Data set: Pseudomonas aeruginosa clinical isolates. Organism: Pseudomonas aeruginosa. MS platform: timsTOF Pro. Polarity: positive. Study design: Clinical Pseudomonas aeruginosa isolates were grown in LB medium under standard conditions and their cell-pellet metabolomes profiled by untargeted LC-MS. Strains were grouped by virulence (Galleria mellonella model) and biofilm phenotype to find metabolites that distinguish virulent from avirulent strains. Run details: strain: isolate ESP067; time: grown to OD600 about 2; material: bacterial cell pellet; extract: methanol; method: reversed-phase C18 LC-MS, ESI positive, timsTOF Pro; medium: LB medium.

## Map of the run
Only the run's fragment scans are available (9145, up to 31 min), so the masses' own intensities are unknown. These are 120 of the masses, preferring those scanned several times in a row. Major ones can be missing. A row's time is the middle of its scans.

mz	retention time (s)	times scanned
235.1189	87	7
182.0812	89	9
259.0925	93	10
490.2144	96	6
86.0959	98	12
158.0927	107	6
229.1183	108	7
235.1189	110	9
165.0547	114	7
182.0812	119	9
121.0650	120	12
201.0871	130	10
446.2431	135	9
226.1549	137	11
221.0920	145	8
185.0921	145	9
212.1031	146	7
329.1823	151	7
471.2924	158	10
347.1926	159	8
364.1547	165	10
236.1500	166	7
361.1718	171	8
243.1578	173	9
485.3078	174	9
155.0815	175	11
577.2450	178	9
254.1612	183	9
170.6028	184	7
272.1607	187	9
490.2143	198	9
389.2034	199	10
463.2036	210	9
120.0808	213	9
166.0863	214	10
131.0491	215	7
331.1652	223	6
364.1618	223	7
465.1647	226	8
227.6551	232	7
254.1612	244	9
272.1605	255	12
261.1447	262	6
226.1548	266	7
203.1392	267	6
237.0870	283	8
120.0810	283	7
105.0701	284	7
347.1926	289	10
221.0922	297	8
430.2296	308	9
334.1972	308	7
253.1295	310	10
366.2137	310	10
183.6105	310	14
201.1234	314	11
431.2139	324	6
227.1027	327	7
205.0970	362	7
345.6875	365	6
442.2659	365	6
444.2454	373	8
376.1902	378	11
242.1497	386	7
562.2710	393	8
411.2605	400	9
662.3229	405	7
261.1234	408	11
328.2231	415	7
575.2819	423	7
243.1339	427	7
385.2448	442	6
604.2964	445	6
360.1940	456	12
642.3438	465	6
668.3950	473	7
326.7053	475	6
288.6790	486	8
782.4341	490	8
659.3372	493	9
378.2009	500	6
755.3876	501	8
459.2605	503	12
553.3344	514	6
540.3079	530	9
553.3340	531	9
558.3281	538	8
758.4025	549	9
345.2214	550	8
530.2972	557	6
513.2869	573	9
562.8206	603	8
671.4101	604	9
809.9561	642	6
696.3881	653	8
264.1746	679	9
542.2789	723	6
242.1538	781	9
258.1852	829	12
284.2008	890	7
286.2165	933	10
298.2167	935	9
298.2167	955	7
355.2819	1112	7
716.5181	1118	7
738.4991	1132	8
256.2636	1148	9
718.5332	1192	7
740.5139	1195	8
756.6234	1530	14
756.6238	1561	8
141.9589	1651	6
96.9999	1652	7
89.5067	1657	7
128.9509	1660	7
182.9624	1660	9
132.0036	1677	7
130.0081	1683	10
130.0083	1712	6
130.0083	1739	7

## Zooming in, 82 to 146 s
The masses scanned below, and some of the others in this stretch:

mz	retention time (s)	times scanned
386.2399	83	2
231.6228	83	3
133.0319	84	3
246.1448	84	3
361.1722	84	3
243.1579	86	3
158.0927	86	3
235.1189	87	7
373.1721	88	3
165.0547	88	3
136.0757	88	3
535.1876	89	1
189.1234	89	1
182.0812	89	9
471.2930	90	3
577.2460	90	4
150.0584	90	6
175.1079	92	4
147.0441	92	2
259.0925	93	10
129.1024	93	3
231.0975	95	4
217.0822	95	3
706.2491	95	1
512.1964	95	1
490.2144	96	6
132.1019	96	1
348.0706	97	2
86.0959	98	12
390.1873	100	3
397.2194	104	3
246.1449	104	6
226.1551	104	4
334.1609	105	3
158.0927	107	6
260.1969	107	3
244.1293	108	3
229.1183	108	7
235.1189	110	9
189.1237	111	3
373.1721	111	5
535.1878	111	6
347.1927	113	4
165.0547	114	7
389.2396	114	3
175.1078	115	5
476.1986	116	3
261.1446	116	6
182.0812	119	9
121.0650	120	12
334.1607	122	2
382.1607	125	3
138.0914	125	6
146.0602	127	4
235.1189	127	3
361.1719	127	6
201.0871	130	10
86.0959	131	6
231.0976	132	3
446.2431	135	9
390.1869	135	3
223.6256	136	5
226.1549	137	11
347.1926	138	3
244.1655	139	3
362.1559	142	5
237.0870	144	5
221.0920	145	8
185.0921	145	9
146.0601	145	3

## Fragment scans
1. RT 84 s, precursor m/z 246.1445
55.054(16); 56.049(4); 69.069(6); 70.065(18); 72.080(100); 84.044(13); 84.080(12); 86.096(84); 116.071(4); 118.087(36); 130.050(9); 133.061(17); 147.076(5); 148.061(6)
Likely formula C10H19N3O4 ([M+H]+, ion C10H20N3O4+). Likely class: Carboxylic acids and derivatives.
Assigned peaks: 55.054: C4H7+ | 56.049: C3H6N+ | 69.069: C5H9+ | 70.065: C4H8N+ | 72.080: C4H10N+ | 84.044: C4H6NO+ | 84.080: C5H10N+ | 86.096: C5H12N+ | 116.071: C5H10NO2+ | 118.087: C5H12NO2+ | 130.050: C5H8NO3+ | 133.061: C4H9N2O3+ | 147.076: C5H11N2O3+ (C5H9NO lost) | 148.061: C5H10NO4+ (C5H10N2 lost)

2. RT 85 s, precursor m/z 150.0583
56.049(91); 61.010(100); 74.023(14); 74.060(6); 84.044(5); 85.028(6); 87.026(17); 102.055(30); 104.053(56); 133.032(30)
[M+H]+ of Methionine (C5H11NO2S); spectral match. C(=O)(O)C(N)CCSC.
Assigned peaks: 56.049: C3H6N+ (C2H6O2S lost) | 61.010: C2H5S+ (C3H7NO2 lost) | 74.023: C2H4NO2+ (C3H8S lost) | 74.060: C3H8NO+ (C2H4OS lost) | 84.044: C4H6NO+ | 85.028: C4H5O2+ | 87.026: C4H7S+ (CH5NO2 lost) | 102.055: C4H8NO2+ (CH4S lost) | 104.053: C4H10NS+ (CH2O2 lost) | 133.032: C5H9O2S+ (NH3 lost)

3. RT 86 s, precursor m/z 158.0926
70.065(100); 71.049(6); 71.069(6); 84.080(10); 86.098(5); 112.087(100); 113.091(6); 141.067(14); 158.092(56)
Likely formula C6H11N3O2 ([M+H]+, ion C6H12N3O2+). Likely class: Carboxylic acids and derivatives.
Assigned peaks: 70.065: C4H8N+ (C2H4N2O2 lost) | 71.049: C4H7O+ (C2H5N3O lost) | 84.080: C5H10N+ (CH2N2O2 lost) | 112.087: C5H10N3+ (CH2O2 lost) | 141.067: C6H9N2O2+ (NH3 lost) | 158.092: precursor
Possible structures for C6H11N3O2 [M+H]+ (probability): 2-amino-5-(cyanoamino)pentanoic acid, N#CNCCCC(N)C(=O)O: 30% | NC1=NCCCC(C(=O)O)N1: 23% | 2-amino-2-(propyliminomethylimino)acetic acid, CCCN=CN=C(N)C(=O)O: 4% | something else: 43%

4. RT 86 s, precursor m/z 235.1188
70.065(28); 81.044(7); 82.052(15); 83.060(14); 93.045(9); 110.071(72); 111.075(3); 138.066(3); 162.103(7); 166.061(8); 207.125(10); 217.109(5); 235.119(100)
[M+H]+ of Cyclo(his-pro) (C11H14N4O2); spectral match. O=C1NC(Cc2cnc[nH]2)C(=O)N2CCCC12. (Organic acids and derivatives > Carboxylic acids and derivatives).
Assigned peaks: 70.065: C4H8N+ | 81.044: C4H5N2+ | 83.060: C4H7N2+ | 93.045: C5H5N2+ | 110.071: C5H8N3+ | 138.066: C6H8N3O+ (C5H7NO lost) | 162.103: C9H12N3+ (C2H3NO2 lost) | 166.061: C7H8N3O2+ (C4H7N lost) | 207.125: C10H15N4O+ (CO lost) | 217.109: C11H13N4O+ (H2O lost) | 235.119: precursor

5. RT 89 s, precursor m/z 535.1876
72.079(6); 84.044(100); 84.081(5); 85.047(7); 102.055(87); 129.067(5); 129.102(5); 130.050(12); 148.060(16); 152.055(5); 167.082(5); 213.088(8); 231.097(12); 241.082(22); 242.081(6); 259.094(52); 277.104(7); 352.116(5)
Likely formula C20H30N4O13 ([M+H]+, ion C20H31N4O13+).
Assigned peaks: 84.044: C4H6NO+ | 84.081: C5H10N+ | 102.055: C4H8NO2+ | 129.067: C5H9N2O2+ | 129.102: C6H13N2O+ | 130.050: C5H8NO3+ | 148.060: C5H10NO4+ | 152.055: C4H10NO5+ | 167.082: C8H11N2O2+ | 213.088: C9H13N2O4+ | 231.097: C9H15N2O5+ | 241.082: C10H13N2O5+ | 242.081: C14H12NO3+ | 277.104: C10H17N2O7+
Possible structures for C20H30N4O13 [M+H]+ (probability): NC(CCC(=O)O)C(=O)NC(CCC(=O)O)C(=O)NC(CCC(=O)O)C(=O)NC(CCC(=O)O)C(=O)O (in silico): 12% | NC(CCC(=O)NC(CCC(=O)O)C(=O)NC(CCC(=O)NC(CCC(=O)O)C(=O)O)C(=O)O)C(=O)O: 6% | NC(CCC(=O)O)C(=O)NC(CCC(=O)NC(CCC(=O)NC(CCC(=O)O)C(=O)O)C(=O)O)C(=O)O: 3% | something else: 79%

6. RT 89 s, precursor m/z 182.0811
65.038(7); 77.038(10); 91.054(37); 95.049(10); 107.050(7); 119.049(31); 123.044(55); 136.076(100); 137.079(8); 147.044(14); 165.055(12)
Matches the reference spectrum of Tyrosine. Formula C9H11NO3, ion [M+H]+, structure NC(Cc1ccc(O)cc1)C(=O)O.
Assigned peaks: 65.038: C5H5+ | 77.038: C6H5+ | 91.054: C7H7+ (C2H5NO3 lost) | 95.049: C6H7O+ (C3H5NO2 lost) | 107.050: C7H7O+ (C2H5NO2 lost) | 119.049: C8H7O+ (CH5NO2 lost) | 123.044: C7H7O2+ (C2H5NO lost) | 136.076: C8H10NO+ (CH2O2 lost) | 147.044: C9H7O2+ (H2O + NH3 lost) | 165.055: C9H9O3+ (NH3 lost)

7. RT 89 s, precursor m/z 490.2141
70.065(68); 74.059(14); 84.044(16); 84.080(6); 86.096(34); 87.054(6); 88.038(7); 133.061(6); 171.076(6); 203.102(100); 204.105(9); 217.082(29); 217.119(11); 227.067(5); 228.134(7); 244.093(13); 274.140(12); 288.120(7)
Likely formula C19H31N5O10 ([M+H]+, ion C19H32N5O10+). Likely class: Polypeptides.
Assigned peaks: 70.065: C4H8N+ | 84.044: C4H6NO+ | 84.080: C5H10N+ | 86.096: C5H12N+ | 133.061: C4H9N2O3+ | 171.076: C7H11N2O3+ | 203.102: C8H15N2O4+ | 217.082: C8H13N2O5+ | 217.119: C9H17N2O4+ | 227.067: C9H11N2O5+ | 228.134: C10H18N3O3+ | 244.093: C9H14N3O5+ | 274.140: C11H20N3O5+ | 288.120: C11H18N3O6+

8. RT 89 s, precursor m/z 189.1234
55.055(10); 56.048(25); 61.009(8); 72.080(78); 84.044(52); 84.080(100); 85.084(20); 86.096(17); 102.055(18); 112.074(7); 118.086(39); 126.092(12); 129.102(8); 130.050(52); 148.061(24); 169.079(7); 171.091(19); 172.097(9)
Likely formula C8H16N2O3 ([M+H]+, ion C8H17N2O3+). Likely class: Carboxylic acids and derivatives.
Assigned peaks: 55.055: C4H7+ | 72.080: C4H10N+ | 84.044: C4H6NO+ | 84.080: C5H10N+ | 86.096: C5H12N+ | 102.055: C4H8NO2+ (C4H9NO lost) | 118.086: C5H12NO2+ (C3H5NO lost) | 126.092: C7H12NO+ (CH5NO2 lost) | 129.102: C6H13N2O+ (C2H4O2 lost) | 130.050: C5H8NO3+ (C3H9N lost)
Possible structures for C8H16N2O3 [M+H]+ (probability): N-alpha-acetyllysine, CC(=O)NC(CCCCN)C(=O)O: 10% | Ala-Val, CC(N)C(=O)NC(C(=O)O)C(C)C: 5% | something else: 85%

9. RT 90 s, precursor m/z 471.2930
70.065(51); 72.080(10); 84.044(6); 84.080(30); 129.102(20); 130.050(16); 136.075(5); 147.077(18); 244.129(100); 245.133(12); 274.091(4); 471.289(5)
Likely formula C21H38N6O6 ([M+H]+, ion C21H39N6O6+). Likely class: Carboxylic acids and derivatives.
Assigned peaks: 70.065: C4H8N+ | 72.080: C4H10N+ | 84.044: C4H6NO+ | 84.080: C5H10N+ | 129.102: C6H13N2O+ | 130.050: C5H8NO3+ | 136.075: C8H10NO+ | 147.077: C5H11N2O3+ | 244.129: C10H18N3O4+ | 471.289: precursor
Possible structures for C21H38N6O6 [M+H]+ (probability): CC(C)C(NC(=O)C(N)CCCCN)C(=O)N1CCCC1C(=O)NC(CCC(N)=O)C(=O)O (in silico): 20% | something else: 80%

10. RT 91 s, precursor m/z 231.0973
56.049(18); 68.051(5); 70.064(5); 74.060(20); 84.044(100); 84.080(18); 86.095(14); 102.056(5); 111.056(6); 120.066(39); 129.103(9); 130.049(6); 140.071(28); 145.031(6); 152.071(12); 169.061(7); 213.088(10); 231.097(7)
Ion formula C9H15N2O5+; adduct and structure open.
Assigned peaks: 56.049: C3H6N+ | 70.064: C4H8N+ | 74.060: C3H8NO+ | 84.044: C4H6NO+ | 84.080: C5H10N+ | 86.095: C5H12N+ | 111.056: C5H7N2O+ | 120.066: C4H10NO3+ | 129.103: C6H13N2O+ | 140.071: C7H10NO2+ (C2H5NO3 lost) | 152.071: C8H10NO2+ (CH5NO3 lost) | 169.061: C7H9N2O3+ (C2H6O2 lost) | 213.088: C9H13N2O4+ (H2O lost) | 231.097: precursor
Possible structures (probability): CC(O)C(NC(=O)C1CCC(=O)N1)C(=O)O as [M+H]+: 17% | Glu-Thr, CC(O)C(NC(=O)C(N)CCC(=O)O)C(=O)O as [M+H-H2O]+: 4% | something else: 79%

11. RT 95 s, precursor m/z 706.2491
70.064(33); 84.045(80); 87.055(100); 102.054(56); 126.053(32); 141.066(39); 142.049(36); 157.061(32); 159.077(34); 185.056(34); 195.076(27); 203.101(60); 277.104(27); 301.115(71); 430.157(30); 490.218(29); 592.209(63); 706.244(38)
Fragments with one fitting formula: 159.077 C6H11N2O3+, 157.061 C6H9N2O3+, 142.049 C6H8NO3+, 141.066 C6H9N2O2+, 102.054 C4H8NO2+, 87.055 C3H7N2O+, 84.045 C4H6NO+. No formula scored well. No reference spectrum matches.

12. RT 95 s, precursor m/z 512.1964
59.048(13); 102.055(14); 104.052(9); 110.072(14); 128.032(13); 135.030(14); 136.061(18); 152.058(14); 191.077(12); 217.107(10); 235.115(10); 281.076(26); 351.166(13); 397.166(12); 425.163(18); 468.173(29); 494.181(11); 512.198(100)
Appears at about the same time as scan 7, and the two masses fit one molecule, C19H31N5O10, as [M+H]+ there and [M+Na]+ here. That would make the ion C19H31N5NaO10+.
Assigned peaks: 102.055: C4H8NO2+ | 110.072: C5H8N3+ | 128.032: C3H7NNaO3+ | 136.061: C4H10NO4+ | 152.058: C5H6N5O+ | 191.077: C5H11N4O4+ | 281.076: C12H13N2O6+ | 425.163: C16H26N4NaO8+ (C3H5NO2 lost) | 512.198: precursor

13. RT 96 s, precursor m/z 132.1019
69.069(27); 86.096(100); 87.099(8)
Likely formula C6H13NO2 ([M+H]+, ion C6H14NO2+). Likely class: Carboxylic acids and derivatives.
Assigned peaks: 69.069: C5H9+ (CH5NO2 lost) | 86.096: C5H12N+ (CH2O2 lost)
Possible structures for C6H13NO2 [M+H]+ (probability): Isoleucine, CCC(C)C(N)C(=O)O: 42% | something else: 58%

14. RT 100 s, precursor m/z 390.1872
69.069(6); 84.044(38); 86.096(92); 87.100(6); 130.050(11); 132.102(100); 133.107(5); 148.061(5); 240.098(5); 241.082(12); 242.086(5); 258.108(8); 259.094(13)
Likely formula C16H27N3O8 ([M+H]+, ion C16H28N3O8+).
Assigned peaks: 84.044: C4H6NO+ | 86.096: C5H12N+ | 130.050: C5H8NO3+ | 132.102: C6H14NO2+ | 148.061: C5H10NO4+ | 240.098: C10H14N3O4+ | 241.082: C10H13N2O5+ | 258.108: C10H16N3O5+ | 259.094: C10H15N2O6+
Possible structures for C16H27N3O8 [M+H]+ (probability): Glu-Glu-Ile, CCC(C)C(NC(=O)C(CCC(=O)O)NC(=O)C(N)CCC(=O)O)C(=O)O: 30% | Glu-Glu-Leu, CC(C)CC(NC(=O)C(CCC(=O)O)NC(=O)C(N)CCC(=O)O)C(=O)O: 10% | Glu-Ile-Glu, CCC(C)C(NC(=O)C(N)CCC(=O)O)C(=O)NC(CCC(=O)O)C(=O)O: 3% | something else: 57%

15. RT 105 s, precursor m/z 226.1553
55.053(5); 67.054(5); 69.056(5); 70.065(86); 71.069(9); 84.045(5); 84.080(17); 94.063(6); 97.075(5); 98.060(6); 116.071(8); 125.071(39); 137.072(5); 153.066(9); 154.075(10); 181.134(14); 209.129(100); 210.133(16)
Likely formula C11H19N3O2 ([M+H]+, ion C11H20N3O2+). Likely class: Carboxylic acids and derivatives.
Assigned peaks: 55.053: C4H7+ | 67.054: C5H7+ | 70.065: C4H8N+ | 84.045: C4H6NO+ | 84.080: C5H10N+ | 97.075: C5H9N2+ | 98.060: C5H8NO+ | 116.071: C5H10NO2+ | 125.071: C6H9N2O+ | 137.072: C7H9N2O+ (C4H11NO lost) | 153.066: C7H9N2O2+ (C4H11N lost) | 181.134: C10H17N2O+ (CH3NO lost) | 209.129: C11H17N2O2+ (NH3 lost)

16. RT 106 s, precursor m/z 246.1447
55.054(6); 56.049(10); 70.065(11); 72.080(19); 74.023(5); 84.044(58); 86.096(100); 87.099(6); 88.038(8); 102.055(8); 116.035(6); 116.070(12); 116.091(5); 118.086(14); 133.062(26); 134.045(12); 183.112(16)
Likely formula C10H19N3O4 ([M+H]+, ion C10H20N3O4+). Likely class: Carboxylic acids and derivatives.
Assigned peaks: 55.054: C4H7+ | 56.049: C3H6N+ | 70.065: C4H8N+ | 72.080: C4H10N+ | 84.044: C4H6NO+ | 86.096: C5H12N+ | 88.038: C3H6NO2+ | 102.055: C4H8NO2+ | 116.035: C4H6NO3+ | 116.070: C5H10NO2+ | 118.086: C5H12NO2+ | 133.062: C4H9N2O3+ | 134.045: C4H8NO4+ | 183.112: C9H15N2O2+ (CH5NO2 lost)

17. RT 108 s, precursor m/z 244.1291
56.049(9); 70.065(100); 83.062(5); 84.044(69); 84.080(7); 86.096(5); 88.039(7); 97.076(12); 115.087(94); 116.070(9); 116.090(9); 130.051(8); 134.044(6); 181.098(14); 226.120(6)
Ion formula C10H18N3O4+; adduct and structure open. Likely class: Carboxylic acids and derivatives.
Assigned peaks: 56.049: C3H6N+ | 70.065: C4H8N+ | 84.044: C4H6NO+ | 84.080: C5H10N+ | 86.096: C5H12N+ | 88.039: C3H6NO2+ | 97.076: C5H9N2+ | 115.087: C5H11N2O+ | 116.070: C5H10NO2+ | 134.044: C4H8NO4+ | 226.120: C10H16N3O3+ (H2O lost)

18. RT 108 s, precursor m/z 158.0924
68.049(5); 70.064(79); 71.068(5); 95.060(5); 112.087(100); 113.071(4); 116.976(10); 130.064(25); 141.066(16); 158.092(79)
Likely formula C6H11N3O2 ([M+H]+, ion C6H12N3O2+). Likely class: Carboxylic acids and derivatives.
Assigned peaks: 68.049: C4H6N+ (C2H6N2O2 lost) | 70.064: C4H8N+ (C2H4N2O2 lost) | 95.060: C5H7N2+ (CH5NO2 lost) | 112.087: C5H10N3+ (CH2O2 lost) | 113.071: C5H9N2O+ (CH3NO lost) | 141.066: C6H9N2O2+ (NH3 lost) | 158.092: precursor
Possible structures for C6H11N3O2 [M+H]+ (probability): 2-amino-5-(cyanoamino)pentanoic acid, N#CNCCCC(N)C(=O)O: 30% | NC1=NCCCC(C(=O)O)N1: 23% | 2-amino-2-(propyliminomethylimino)acetic acid, CCCN=CN=C(N)C(=O)O: 4% | something else: 43%

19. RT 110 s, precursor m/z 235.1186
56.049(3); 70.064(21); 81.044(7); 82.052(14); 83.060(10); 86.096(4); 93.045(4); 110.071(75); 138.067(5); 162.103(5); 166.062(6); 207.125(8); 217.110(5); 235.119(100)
Level 2: Cyclo(his-pro) | C11H14N4O2 | [M+H]+ | O=C1NC(Cc2cnc[nH]2)C(=O)N2CCCC12.
Assigned peaks: 56.049: C3H6N+ | 70.064: C4H8N+ | 81.044: C4H5N2+ | 83.060: C4H7N2+ | 93.045: C5H5N2+ | 110.071: C5H8N3+ | 138.067: C6H8N3O+ (C5H7NO lost) | 162.103: C9H12N3+ (C2H3NO2 lost) | 166.062: C7H8N3O2+ (C4H7N lost) | 207.125: C10H15N4O+ (CO lost) | 235.119: precursor

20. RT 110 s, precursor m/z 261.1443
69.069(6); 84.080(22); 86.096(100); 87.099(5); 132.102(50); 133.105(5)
Likely formula C11H20N2O5 ([M+H]+, ion C11H21N2O5+). Likely class: Carboxylic acids and derivatives.
Assigned peaks: 84.080: C5H10N+ | 86.096: C5H12N+ | 132.102: C6H14NO2+
Possible structures for C11H20N2O5 [M+H]+ (probability): gamma-Glutamylleucine, CC(C)CC(NC(=O)CCC(N)C(=O)O)C(=O)O: 22% | gamma-Glu-Ile, CCC(C)C(NC(=O)CCC(N)C(=O)O)C(=O)O: 9% | 2-[[(4S)-4-amino-4-carboxybutanoyl]amino]hexanoic acid, CCCCC(NC(=O)CCC(N)C(=O)O)C(=O)O: 5% | Glu-Leu, CC(C)CC(NC(=O)C(N)CCC(=O)O)C(=O)O: 4% | something else: 60%

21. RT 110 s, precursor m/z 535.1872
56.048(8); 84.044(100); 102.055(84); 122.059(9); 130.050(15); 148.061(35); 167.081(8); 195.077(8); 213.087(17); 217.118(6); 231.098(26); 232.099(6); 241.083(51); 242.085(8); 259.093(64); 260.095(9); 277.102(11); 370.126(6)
Likely formula C20H30N4O13 ([M+H]+, ion C20H31N4O13+).
Assigned peaks: 84.044: C4H6NO+ | 102.055: C4H8NO2+ | 122.059: C7H8NO+ | 130.050: C5H8NO3+ | 148.061: C5H10NO4+ | 167.081: C8H11N2O2+ | 195.077: C9H11N2O3+ | 213.087: C9H13N2O4+ | 217.118: C9H17N2O4+ | 231.098: C9H15N2O5+ | 241.083: C10H13N2O5+ | 259.093: C10H15N2O6+ | 277.102: C10H17N2O7+
Possible structures for C20H30N4O13 [M+H]+ (probability): NC(CCC(=O)O)C(=O)NC(CCC(=O)O)C(=O)NC(CCC(=O)O)C(=O)NC(CCC(=O)O)C(=O)O (in silico): 12% | NC(CCC(=O)NC(CCC(=O)O)C(=O)NC(CCC(=O)NC(CCC(=O)O)C(=O)O)C(=O)O)C(=O)O: 6% | NC(CCC(=O)O)C(=O)NC(CCC(=O)NC(CCC(=O)NC(CCC(=O)O)C(=O)O)C(=O)O)C(=O)O: 3% | something else: 79%

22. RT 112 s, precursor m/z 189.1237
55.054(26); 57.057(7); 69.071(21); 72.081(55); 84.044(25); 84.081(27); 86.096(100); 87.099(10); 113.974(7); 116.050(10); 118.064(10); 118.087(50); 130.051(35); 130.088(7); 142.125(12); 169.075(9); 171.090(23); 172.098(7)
Likely formula C8H16N2O3 ([M+H]+, ion C8H17N2O3+).
Assigned peaks: 55.054: C4H7+ | 72.081: C4H10N+ | 84.044: C4H6NO+ | 84.081: C5H10N+ | 86.096: C5H12N+ | 118.087: C5H12NO2+ (C3H5NO lost) | 130.051: C5H8NO3+ (C3H9N lost)

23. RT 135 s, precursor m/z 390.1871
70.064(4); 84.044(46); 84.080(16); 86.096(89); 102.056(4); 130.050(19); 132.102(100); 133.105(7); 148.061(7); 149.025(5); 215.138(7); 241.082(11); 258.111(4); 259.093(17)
Likely formula C16H27N3O8 ([M+H]+, ion C16H28N3O8+).
Assigned peaks: 70.064: C4H8N+ | 84.044: C4H6NO+ | 84.080: C5H10N+ | 86.096: C5H12N+ | 130.050: C5H8NO3+ | 132.102: C6H14NO2+ | 148.061: C5H10NO4+ | 215.138: C10H19N2O3+ | 241.082: C10H13N2O5+ | 259.093: C10H15N2O6+
Possible structures for C16H27N3O8 [M+H]+ (probability): Glu-Glu-Ile, CCC(C)C(NC(=O)C(CCC(=O)O)NC(=O)C(N)CCC(=O)O)C(=O)O: 30% | Glu-Glu-Leu, CC(C)CC(NC(=O)C(CCC(=O)O)NC(=O)C(N)CCC(=O)O)C(=O)O: 10% | Glu-Ile-Glu, CCC(C)C(NC(=O)C(N)CCC(=O)O)C(=O)NC(CCC(=O)O)C(=O)O: 3% | something else: 57%

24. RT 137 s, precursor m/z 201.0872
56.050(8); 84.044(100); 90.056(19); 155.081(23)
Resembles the [M+H]+ spectrum of Pyroglutamylglycine (O=C(O)CNC(=O)C1CCC(=O)N1, m/z 187.0713); the precursor differs by +CH2. Ion C8H13N2O4+, neutral C8H12N2O4. The formula is firmer than the structure.
Assigned peaks: 56.050: C3H6N+ | 84.044: C4H6NO+ | 90.056: C3H8NO2+ | 155.081: C7H11N2O2+ (CH2O2 lost)

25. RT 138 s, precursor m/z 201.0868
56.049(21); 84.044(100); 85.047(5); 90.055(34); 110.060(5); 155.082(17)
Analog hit: Pyroglutamylglycine | O=C(O)CNC(=O)C1CCC(=O)N1 | [M+H]+ | delta +14.0157 | +CH2. So [M+H]+ of C8H12N2O4. The formula is firmer than the structure.
Assigned peaks: 56.049: C3H6N+ | 84.044: C4H6NO+ | 90.055: C3H8NO2+ | 110.060: C6H8NO+ (C2H5NO3 lost) | 155.082: C7H11N2O2+ (CH2O2 lost)

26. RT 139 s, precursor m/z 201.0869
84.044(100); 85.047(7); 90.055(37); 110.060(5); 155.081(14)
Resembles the [M+H]+ spectrum of Pyroglutamylglycine (O=C(O)CNC(=O)C1CCC(=O)N1, m/z 187.0713); the precursor differs by +CH2. So [M+H]+ of C8H12N2O4. The formula is firmer than the structure.
Assigned peaks: 84.044: C4H6NO+ | 90.055: C3H8NO2+ | 110.060: C6H8NO+ (C2H5NO3 lost) | 155.081: C7H11N2O2+ (CH2O2 lost)

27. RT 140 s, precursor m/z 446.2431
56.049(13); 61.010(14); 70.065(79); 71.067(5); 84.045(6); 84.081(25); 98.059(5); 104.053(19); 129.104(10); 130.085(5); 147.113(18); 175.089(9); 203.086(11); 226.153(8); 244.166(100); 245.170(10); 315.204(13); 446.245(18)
Likely formula C19H35N5O5S ([M+H]+, ion C19H36N5O5S+). Likely class: Polypeptides.
Assigned peaks: 56.049: C3H6N+ | 61.010: C2H5S+ | 70.065: C4H8N+ | 84.045: C4H6NO+ | 84.081: C5H10N+ | 98.059: C5H8NO+ | 104.053: C4H10NS+ | 147.113: C6H15N2O2+ | 244.166: C11H22N3O3+ | 446.245: precursor
Possible structures for C19H35N5O5S [M+H]+ (probability): CSCCC(N)C(=O)NC(C)C(=O)N1CCCC1C(=O)NC(CCCCN)C(=O)O (in silico): 23% | something else: 77%

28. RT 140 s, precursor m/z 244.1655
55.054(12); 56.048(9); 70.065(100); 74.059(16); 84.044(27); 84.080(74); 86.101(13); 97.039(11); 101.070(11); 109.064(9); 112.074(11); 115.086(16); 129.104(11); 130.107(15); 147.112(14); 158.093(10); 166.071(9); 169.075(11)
Ion formula C11H22N3O3+; adduct and structure open. Likely class: Carboxylic acids and derivatives. Possibly formed in the source.
Assigned peaks: 55.054: C4H7+ | 70.065: C4H8N+ | 84.044: C4H6NO+ | 84.080: C5H10N+ | 97.039: C4H5N2O+ | 115.086: C5H11N2O+ | 147.112: C6H15N2O2+ (C5H7NO lost) | 158.093: C6H12N3O2+ (C5H10O lost)

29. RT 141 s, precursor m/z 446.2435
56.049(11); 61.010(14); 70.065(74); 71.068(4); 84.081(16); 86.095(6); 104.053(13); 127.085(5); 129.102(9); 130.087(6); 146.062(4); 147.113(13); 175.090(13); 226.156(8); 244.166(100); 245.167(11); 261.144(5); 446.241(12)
Likely formula C19H35N5O5S ([M+H]+, ion C19H36N5O5S+).
Assigned peaks: 56.049: C3H6N+ | 61.010: C2H5S+ | 70.065: C4H8N+ | 84.081: C5H10N+ | 104.053: C4H10NS+ | 129.102: C6H13N2O+ | 147.113: C6H15N2O2+ | 175.090: C7H15N2OS+ | 226.156: C11H20N3O2+ | 244.166: C11H22N3O3+ | 261.144: C11H21N2O5+ | 446.241: precursor
Possible structures for C19H35N5O5S [M+H]+ (probability): CSCCC(N)C(=O)NC(C)C(=O)N1CCCC1C(=O)NC(CCCCN)C(=O)O (in silico): 23% | something else: 77%

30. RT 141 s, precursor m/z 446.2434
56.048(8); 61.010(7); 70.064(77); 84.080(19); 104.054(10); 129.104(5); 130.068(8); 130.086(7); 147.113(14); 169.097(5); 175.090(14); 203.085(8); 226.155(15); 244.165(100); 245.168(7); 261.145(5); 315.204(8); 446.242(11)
Likely formula C19H35N5O5S ([M+H]+, ion C19H36N5O5S+). Likely class: Polypeptides.
Assigned peaks: 70.064: C4H8N+ | 84.080: C5H10N+ | 130.068: C6H12NS+ | 130.086: C6H12NO2+ | 147.113: C6H15N2O2+ | 169.097: C8H13N2O2+ | 175.090: C7H15N2OS+ | 226.155: C11H20N3O2+ | 244.165: C11H22N3O3+ | 261.145: C11H21N2O5+ | 315.204: C14H27N4O4+ | 446.242: precursor
Possible structures for C19H35N5O5S [M+H]+ (probability): CSCCC(N)C(=O)NC(C)C(=O)N1CCCC1C(=O)NC(CCCCN)C(=O)O (in silico): 23% | something else: 77%

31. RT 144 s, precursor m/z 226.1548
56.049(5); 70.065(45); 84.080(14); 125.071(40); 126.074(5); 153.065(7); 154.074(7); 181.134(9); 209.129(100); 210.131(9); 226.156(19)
Likely formula C11H19N3O2 ([M+H]+, ion C11H20N3O2+). Likely class: Carboxylic acids and derivatives.
Assigned peaks: 56.049: C3H6N+ | 70.065: C4H8N+ | 84.080: C5H10N+ | 125.071: C6H9N2O+ | 153.065: C7H9N2O2+ (C4H11N lost) | 181.134: C10H17N2O+ (CH3NO lost) | 209.129: C11H17N2O2+ (NH3 lost) | 226.156: precursor

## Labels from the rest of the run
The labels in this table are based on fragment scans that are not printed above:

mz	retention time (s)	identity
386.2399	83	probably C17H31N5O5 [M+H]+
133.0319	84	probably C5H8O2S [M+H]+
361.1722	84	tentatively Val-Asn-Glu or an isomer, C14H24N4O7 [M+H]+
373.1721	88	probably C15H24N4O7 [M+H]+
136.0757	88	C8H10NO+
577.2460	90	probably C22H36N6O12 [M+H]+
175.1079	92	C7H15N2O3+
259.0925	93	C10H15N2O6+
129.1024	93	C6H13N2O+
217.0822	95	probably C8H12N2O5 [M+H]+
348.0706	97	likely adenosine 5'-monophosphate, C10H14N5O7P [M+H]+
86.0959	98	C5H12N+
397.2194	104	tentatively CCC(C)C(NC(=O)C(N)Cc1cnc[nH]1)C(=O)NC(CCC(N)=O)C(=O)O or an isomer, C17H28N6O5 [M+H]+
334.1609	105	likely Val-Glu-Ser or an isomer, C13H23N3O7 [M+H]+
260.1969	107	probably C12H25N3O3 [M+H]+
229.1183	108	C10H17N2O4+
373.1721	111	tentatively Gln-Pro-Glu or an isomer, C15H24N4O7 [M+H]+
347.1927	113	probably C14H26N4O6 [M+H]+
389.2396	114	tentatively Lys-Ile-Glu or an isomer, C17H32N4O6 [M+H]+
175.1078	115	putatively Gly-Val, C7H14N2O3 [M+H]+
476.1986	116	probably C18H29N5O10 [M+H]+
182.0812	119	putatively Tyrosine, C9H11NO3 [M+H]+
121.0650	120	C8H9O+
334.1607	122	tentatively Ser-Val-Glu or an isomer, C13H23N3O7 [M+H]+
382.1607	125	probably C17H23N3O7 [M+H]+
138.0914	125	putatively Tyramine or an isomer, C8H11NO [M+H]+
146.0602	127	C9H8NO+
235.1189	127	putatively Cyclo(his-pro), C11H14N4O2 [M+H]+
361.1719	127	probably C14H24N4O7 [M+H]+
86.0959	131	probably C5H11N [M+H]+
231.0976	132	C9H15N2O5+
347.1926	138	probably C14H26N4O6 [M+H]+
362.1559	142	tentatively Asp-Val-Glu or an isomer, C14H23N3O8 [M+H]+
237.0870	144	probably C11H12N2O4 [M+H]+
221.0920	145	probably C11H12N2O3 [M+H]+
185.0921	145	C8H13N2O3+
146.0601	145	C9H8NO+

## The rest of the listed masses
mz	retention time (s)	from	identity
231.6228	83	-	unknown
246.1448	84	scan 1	probably C10H19N3O4 [M+H]+
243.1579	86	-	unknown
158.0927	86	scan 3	probably C6H11N3O2 [M+H]+
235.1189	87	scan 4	putatively Cyclo(his-pro), C11H14N4O2 [M+H]+
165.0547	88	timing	probably [M+H-NH3]+ of the molecule that gives 182.0812 (putatively Tyrosine)
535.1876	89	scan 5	probably C20H30N4O13 [M+H]+
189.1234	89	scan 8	probably C8H16N2O3 [M+H]+
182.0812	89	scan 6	putatively Tyrosine, C9H11NO3 [M+H]+
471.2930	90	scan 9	probably C21H38N6O6 [M+H]+
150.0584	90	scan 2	putatively Methionine, C5H11NO2S [M+H]+
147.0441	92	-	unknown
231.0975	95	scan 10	C9H15N2O5+
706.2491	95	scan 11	unknown
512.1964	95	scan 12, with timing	probably [M+Na]+ of the molecule that gives 490.2144 (C19H31N5O10)
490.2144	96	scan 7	probably C19H31N5O10 [M+H]+
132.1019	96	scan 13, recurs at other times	probably C6H13NO2 [M+H]+ (perhaps background, or a peak's tail)
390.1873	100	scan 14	probably C16H27N3O8 [M+H]+
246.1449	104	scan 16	probably C10H19N3O4 [M+H]+
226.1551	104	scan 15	probably C11H19N3O2 [M+H]+
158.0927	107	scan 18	probably C6H11N3O2 [M+H]+
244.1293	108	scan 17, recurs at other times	C10H18N3O4+ (perhaps background, or a peak's tail)
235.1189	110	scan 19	putatively Cyclo(his-pro), C11H14N4O2 [M+H]+
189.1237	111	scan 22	probably C8H16N2O3 [M+H]+
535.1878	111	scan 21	probably C20H30N4O13 [M+H]+
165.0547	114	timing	probably [M+H-NH3]+ of the molecule that gives 182.0812 (putatively Tyrosine)
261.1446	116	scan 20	probably C11H20N2O5 [M+H]+
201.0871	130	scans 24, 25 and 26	probably C8H12N2O4 [M+H]+
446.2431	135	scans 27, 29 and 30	probably C19H35N5O5S [M+H]+
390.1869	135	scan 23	probably C16H27N3O8 [M+H]+
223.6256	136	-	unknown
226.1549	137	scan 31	probably C11H19N3O2 [M+H]+
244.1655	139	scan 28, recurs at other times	C11H22N3O3+ (perhaps background, or a peak's tail)

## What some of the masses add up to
- At 89 s, 2 masses probably come from one molecule, putatively Tyrosine (C9H11NO3): 182.0812 [M+H]+ and 165.0547 [M+H-NH3]+.
- At 96 s, 2 masses probably come from one molecule, C19H31N5O10: 490.2144 [M+H]+ and 512.1964 [M+Na]+.
- At 119 s, 2 masses probably come from one molecule, putatively Tyrosine (C9H11NO3): 182.0812 [M+H]+ and 165.0547 [M+H-NH3]+.